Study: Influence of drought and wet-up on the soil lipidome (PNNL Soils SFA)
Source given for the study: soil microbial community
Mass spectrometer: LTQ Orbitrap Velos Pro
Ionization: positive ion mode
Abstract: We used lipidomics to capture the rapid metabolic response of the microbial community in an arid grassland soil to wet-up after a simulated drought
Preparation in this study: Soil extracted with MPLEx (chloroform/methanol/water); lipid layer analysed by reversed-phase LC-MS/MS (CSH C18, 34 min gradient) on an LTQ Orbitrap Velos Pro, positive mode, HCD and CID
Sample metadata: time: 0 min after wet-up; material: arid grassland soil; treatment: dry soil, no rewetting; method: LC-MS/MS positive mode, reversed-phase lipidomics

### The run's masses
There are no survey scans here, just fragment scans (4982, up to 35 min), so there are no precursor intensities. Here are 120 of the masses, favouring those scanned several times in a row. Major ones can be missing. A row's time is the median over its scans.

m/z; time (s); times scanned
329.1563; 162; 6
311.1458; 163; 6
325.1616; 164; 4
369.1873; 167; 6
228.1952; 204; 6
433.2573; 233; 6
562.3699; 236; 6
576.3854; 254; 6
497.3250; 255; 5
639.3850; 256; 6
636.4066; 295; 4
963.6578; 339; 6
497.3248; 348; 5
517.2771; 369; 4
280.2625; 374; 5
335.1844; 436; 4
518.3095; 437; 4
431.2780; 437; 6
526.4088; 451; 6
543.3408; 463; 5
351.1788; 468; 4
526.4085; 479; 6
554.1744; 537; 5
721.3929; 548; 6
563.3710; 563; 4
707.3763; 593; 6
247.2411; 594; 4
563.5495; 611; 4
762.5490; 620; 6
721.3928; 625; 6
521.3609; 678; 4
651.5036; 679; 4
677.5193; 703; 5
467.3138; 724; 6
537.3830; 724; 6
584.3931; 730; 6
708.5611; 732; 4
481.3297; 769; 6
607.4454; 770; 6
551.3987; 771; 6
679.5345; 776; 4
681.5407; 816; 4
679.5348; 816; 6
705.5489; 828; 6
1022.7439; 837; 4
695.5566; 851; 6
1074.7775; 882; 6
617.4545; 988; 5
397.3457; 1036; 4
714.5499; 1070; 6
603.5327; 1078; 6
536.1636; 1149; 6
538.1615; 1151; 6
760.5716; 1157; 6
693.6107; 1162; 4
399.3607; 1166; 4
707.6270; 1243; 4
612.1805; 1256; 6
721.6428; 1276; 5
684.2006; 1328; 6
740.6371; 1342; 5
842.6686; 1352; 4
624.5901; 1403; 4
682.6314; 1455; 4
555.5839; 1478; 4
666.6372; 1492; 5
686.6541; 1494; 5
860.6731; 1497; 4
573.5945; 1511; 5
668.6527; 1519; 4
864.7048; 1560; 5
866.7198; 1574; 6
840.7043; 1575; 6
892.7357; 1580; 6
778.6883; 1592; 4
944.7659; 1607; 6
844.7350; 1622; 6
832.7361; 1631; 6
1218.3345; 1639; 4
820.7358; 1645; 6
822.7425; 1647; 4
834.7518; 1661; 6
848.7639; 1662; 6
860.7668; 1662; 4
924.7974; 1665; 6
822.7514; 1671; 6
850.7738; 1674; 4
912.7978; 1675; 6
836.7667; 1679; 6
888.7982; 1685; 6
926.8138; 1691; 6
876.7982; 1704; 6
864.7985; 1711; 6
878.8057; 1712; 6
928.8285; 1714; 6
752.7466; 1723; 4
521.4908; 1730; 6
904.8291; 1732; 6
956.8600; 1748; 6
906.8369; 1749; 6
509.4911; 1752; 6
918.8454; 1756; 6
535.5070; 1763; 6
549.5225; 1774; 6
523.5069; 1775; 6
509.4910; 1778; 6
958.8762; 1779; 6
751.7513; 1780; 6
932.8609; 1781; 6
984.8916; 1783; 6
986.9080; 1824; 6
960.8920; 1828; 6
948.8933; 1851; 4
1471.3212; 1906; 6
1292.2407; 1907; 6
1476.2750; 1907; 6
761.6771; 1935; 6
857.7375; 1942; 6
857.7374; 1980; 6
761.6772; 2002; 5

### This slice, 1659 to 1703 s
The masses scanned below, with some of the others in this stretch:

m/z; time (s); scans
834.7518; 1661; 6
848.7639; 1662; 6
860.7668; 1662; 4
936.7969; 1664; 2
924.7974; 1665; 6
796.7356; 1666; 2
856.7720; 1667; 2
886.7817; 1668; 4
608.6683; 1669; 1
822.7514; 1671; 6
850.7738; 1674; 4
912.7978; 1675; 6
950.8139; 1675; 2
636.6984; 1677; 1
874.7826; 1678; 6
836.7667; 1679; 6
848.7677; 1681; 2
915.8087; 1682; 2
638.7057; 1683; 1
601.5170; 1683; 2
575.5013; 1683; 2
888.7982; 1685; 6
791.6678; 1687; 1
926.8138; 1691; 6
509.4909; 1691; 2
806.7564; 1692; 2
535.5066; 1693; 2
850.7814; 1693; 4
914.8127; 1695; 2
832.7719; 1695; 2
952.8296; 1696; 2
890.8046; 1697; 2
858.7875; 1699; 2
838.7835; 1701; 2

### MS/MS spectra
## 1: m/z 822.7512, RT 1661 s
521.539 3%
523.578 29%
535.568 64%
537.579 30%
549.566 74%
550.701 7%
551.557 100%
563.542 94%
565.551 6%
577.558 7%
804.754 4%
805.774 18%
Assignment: Best ion formula, uncertain: C51H100NO6+. A better scan would help confirm this.

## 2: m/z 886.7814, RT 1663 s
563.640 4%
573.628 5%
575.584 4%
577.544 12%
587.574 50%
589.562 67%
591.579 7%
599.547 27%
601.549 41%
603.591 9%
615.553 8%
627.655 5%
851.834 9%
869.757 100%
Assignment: Best ion formula, uncertain: C56H104NO6+.
Annotated peaks:
587.574: C40H75O2+
615.553: C37H75O6+
869.757: C56H101O6+ (loss of NH3)

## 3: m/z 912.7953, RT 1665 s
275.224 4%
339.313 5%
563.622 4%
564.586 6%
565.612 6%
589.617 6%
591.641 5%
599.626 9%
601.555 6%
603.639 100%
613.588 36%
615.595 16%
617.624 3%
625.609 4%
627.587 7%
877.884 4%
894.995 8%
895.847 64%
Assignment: Best ion formula, uncertain: C58H106NO6+. A better scan would help confirm this.

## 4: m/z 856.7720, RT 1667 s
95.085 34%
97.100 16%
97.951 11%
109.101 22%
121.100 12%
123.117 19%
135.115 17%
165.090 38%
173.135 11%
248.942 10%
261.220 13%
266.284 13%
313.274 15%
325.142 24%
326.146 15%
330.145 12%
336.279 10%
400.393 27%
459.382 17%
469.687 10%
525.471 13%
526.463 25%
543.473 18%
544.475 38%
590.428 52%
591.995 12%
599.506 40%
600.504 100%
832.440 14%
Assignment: Best ion formula, uncertain: C55H102NO5+. A better scan would help confirm this.

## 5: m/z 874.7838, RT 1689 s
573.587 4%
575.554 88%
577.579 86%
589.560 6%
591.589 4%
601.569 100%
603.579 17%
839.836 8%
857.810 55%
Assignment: Best ion formula, uncertain: C55H104NO6+. A better scan would help confirm this.

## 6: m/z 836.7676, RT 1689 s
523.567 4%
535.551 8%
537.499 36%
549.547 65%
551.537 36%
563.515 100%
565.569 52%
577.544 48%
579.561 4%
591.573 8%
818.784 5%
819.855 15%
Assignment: Best ion formula, uncertain: C52H102NO6+.

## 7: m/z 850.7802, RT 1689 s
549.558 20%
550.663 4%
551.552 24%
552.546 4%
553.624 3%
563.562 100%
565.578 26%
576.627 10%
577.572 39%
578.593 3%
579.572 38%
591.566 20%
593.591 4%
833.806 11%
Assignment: Best ion formula, uncertain: C53H104NO6+. A better scan would help confirm this.
Annotated peaks:
549.558: C37H73O2+

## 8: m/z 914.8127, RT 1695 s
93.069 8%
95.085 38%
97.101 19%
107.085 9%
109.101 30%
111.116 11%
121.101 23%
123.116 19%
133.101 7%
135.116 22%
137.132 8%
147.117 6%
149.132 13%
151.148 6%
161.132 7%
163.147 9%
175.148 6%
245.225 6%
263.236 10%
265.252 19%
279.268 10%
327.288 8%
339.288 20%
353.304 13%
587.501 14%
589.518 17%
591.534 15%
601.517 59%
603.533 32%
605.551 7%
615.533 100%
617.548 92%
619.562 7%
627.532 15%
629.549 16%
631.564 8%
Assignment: Level 3: TG 55:4 | C58H104O6 | [M+NH4]+. Only the total of carbons and double bonds is known.
Annotated peaks:
93.069: C7H9+
95.085: C7H11+
97.101: C7H13+
107.085: C8H11+
109.101: C8H13+
111.116: C8H15+
121.101: C9H13+
123.116: C9H15+
133.101: C10H13+
135.116: C10H15+
137.132: C10H17+
147.117: C11H15+
149.132: C11H17+
151.148: C11H19+
161.132: C12H17+
163.147: C12H19+
175.148: C13H19+
245.225: C18H29+
263.236: C18H31O+
265.252: C18H33O+
279.268: C19H35O+
327.288: C20H39O3+
339.288: C21H39O3+
353.304: C22H41O3+
587.501: C38H67O4+
589.518: C38H69O4+
591.534: C38H71O4+
601.517: C39H69O4+
603.533: C39H71O4+
605.551: C39H73O4+
615.533: C40H71O4+
617.548: C40H73O4+
619.562: C40H75O4+
627.532: C41H71O4+
629.549: C41H73O4+
631.564: C41H75O4+

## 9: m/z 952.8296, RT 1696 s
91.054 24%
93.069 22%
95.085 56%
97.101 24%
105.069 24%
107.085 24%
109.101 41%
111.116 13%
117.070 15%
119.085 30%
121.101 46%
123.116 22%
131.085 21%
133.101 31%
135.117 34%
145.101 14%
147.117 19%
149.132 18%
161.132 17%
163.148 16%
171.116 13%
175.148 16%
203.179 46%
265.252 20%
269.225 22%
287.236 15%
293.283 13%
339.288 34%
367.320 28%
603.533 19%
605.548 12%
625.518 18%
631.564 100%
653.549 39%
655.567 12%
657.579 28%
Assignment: triacylglycerol; TG 58:6; C61H106O6; [M+NH4]+.
Annotated peaks:
91.054: C7H7+
93.069: C7H9+
95.085: C7H11+
97.101: C7H13+
105.069: C8H9+
107.085: C8H11+
109.101: C8H13+
111.116: C8H15+
117.070: C9H9+
119.085: C9H11+
121.101: C9H13+
123.116: C9H15+
131.085: C10H11+
133.101: C10H13+
135.117: C10H15+
145.101: C11H13+
147.117: C11H15+
149.132: C11H17+
161.132: C12H17+
163.148: C12H19+
171.116: C13H15+
175.148: C13H19+
203.179: C15H23+
265.252: C18H33O+
269.225: C20H29+
287.236: C20H31O+
293.283: C20H37O+
339.288: C21H39O3+
367.320: C23H43O3+
603.533: C39H71O4+
605.548: C39H73O4+
625.518: C41H69O4+
631.564: C41H75O4+
653.549: C43H73O4+
657.579: C43H77O4+

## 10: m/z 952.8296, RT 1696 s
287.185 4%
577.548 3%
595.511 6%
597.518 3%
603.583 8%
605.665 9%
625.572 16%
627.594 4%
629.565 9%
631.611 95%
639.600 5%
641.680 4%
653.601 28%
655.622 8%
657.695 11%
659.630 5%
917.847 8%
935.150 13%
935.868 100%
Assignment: Best ion formula, uncertain: C61H110NO6+.

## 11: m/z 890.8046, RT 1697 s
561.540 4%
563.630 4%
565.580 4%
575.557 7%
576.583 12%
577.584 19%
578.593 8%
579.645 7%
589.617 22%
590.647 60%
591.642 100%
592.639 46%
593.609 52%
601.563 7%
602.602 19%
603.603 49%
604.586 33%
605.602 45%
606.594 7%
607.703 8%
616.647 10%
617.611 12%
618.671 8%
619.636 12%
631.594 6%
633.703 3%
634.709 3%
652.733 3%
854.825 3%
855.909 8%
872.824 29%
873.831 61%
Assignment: Best ion formula, uncertain: C56H106NO6+. What was isolated is the M+2 isotope of that ion.

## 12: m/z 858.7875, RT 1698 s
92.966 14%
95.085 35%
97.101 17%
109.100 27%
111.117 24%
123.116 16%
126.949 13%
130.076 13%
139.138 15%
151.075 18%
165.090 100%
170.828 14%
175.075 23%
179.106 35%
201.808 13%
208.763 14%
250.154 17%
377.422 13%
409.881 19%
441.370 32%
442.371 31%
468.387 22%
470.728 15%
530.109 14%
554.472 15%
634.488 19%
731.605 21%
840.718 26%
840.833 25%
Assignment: Best ion formula, uncertain: C55H104NO5+. A better scan would help confirm this.
Candidates for C55H103NO5 [M+H]+, with the chance of each:
CCCCCC=CCCCCCCCC(=O)OCCCCC=CCCCCCCC(=O)NC(CO)C(O)C=CCCCCCCCCCCCCCCCCCCCCCC: 0.03
CCCCCC=CCCCCCCCC(=O)OCCCCCCCCCCCCCC=CCCCCCCCCCC(=O)NC(CO)C(O)C=CCCCCCCCCCC: 0.03
CCCCCC=CCCCCCCCC(=O)OCCCCCCCCCCCC=CCCCCCCCCCC(=O)NC(CO)C(O)C=CCCCCCCCCCCCC: 0.03
CCCCCC=CCCCCCCCC(=O)OCCCCCCCCCCCCCCC=CCCCCCCCCCC(=O)NC(CO)C(O)C=CCCCCCCCCC: 0.03
other: 0.88
Annotated peaks:
95.085: C7H11+
97.101: C7H13+
109.100: C8H13+
111.117: C8H15+
123.116: C9H15+
151.075: C9H11O2+
165.090: C10H13O2+
175.075: C11H11O2+
179.106: C11H15O2+
250.154: C15H22O3+•
441.370: C30H49O2+

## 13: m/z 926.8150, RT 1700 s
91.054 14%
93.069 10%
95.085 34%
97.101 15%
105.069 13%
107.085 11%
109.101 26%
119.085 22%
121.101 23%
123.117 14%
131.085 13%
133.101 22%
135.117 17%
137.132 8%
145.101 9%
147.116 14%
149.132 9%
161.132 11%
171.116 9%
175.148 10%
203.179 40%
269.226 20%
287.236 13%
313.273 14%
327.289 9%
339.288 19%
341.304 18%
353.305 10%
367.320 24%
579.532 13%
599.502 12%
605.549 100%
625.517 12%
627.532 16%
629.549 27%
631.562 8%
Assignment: triacylglycerol; TG 56:5; C59H104O6; [M+NH4]+. Sum composition; the individual chains are not resolved.
Annotated peaks:
91.054: C7H7+
93.069: C7H9+
95.085: C7H11+
97.101: C7H13+
105.069: C8H9+
107.085: C8H11+
109.101: C8H13+
119.085: C9H11+
121.101: C9H13+
123.117: C9H15+
131.085: C10H11+
133.101: C10H13+
135.117: C10H15+
137.132: C10H17+
145.101: C11H13+
147.116: C11H15+
149.132: C11H17+
161.132: C12H17+
171.116: C13H15+
175.148: C13H19+
203.179: C15H23+
269.226: C20H29+
287.236: C20H31O+
313.273: C19H37O3+
327.289: C20H39O3+
339.288: C21H39O3+
341.304: C21H41O3+
353.305: C22H41O3+
367.320: C23H43O3+
579.532: C37H71O4+
599.502: C39H67O4+
605.549: C39H73O4+
625.517: C41H69O4+
627.532: C41H71O4+
629.549: C41H73O4+
631.562: C41H75O4+

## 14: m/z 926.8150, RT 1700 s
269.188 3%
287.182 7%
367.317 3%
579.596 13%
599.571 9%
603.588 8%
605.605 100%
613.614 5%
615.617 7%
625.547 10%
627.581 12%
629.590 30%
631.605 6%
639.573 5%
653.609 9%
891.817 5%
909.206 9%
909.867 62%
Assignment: Best ion formula, uncertain: C59H108NO6+.

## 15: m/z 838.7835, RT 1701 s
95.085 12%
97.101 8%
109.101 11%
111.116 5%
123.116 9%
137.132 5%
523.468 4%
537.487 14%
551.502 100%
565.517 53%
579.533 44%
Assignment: triacylglycerol; TG 49:0; C52H100O6; [M+NH4]+. Sum composition; the individual chains are not resolved.
Annotated peaks:
95.085: C7H11+
97.101: C7H13+
109.101: C8H13+
111.116: C8H15+
123.116: C9H15+
137.132: C10H17+
537.487: C34H65O4+
551.502: C35H67O4+
565.517: C36H69O4+
579.533: C37H71O4+

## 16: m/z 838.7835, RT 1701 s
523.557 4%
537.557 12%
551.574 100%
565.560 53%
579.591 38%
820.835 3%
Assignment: The ion is C52H104NO6+. Class: Glycerolipids.
Annotated peaks:
537.557: C36H73O2+
551.574: C37H75O2+

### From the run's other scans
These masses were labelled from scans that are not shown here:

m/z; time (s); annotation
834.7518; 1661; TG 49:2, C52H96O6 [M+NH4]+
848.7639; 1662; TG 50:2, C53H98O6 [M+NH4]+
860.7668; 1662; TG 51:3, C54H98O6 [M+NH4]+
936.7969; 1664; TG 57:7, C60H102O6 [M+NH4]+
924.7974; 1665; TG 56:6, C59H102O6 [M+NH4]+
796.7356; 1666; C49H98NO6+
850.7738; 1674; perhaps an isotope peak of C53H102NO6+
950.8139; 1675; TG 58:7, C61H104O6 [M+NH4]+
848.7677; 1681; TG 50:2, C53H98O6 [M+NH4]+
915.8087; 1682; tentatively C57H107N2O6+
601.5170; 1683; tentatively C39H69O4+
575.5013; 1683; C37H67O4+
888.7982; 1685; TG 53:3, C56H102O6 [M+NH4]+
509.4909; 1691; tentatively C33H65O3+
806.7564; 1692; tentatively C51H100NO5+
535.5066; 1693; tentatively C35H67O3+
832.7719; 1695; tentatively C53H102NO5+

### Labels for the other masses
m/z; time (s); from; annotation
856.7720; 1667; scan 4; tentatively C55H102NO5+
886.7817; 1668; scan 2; tentatively C56H104NO6+
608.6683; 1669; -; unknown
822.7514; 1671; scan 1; tentatively C51H100NO6+
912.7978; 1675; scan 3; tentatively C58H106NO6+
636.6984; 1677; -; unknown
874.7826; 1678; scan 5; tentatively C55H104NO6+
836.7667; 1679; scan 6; tentatively C52H102NO6+
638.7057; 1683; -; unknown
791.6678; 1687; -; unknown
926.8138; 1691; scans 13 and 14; TG 56:5, C59H104O6 [M+NH4]+
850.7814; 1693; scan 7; tentatively C53H104NO6+
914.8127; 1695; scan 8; TG 55:4, C58H104O6 [M+NH4]+
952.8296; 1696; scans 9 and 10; TG 58:6, C61H106O6 [M+NH4]+
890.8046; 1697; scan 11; perhaps an isotope peak of C56H106NO6+
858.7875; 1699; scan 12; tentatively C55H104NO5+
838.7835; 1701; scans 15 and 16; TG 49:0, C52H100O6 [M+NH4]+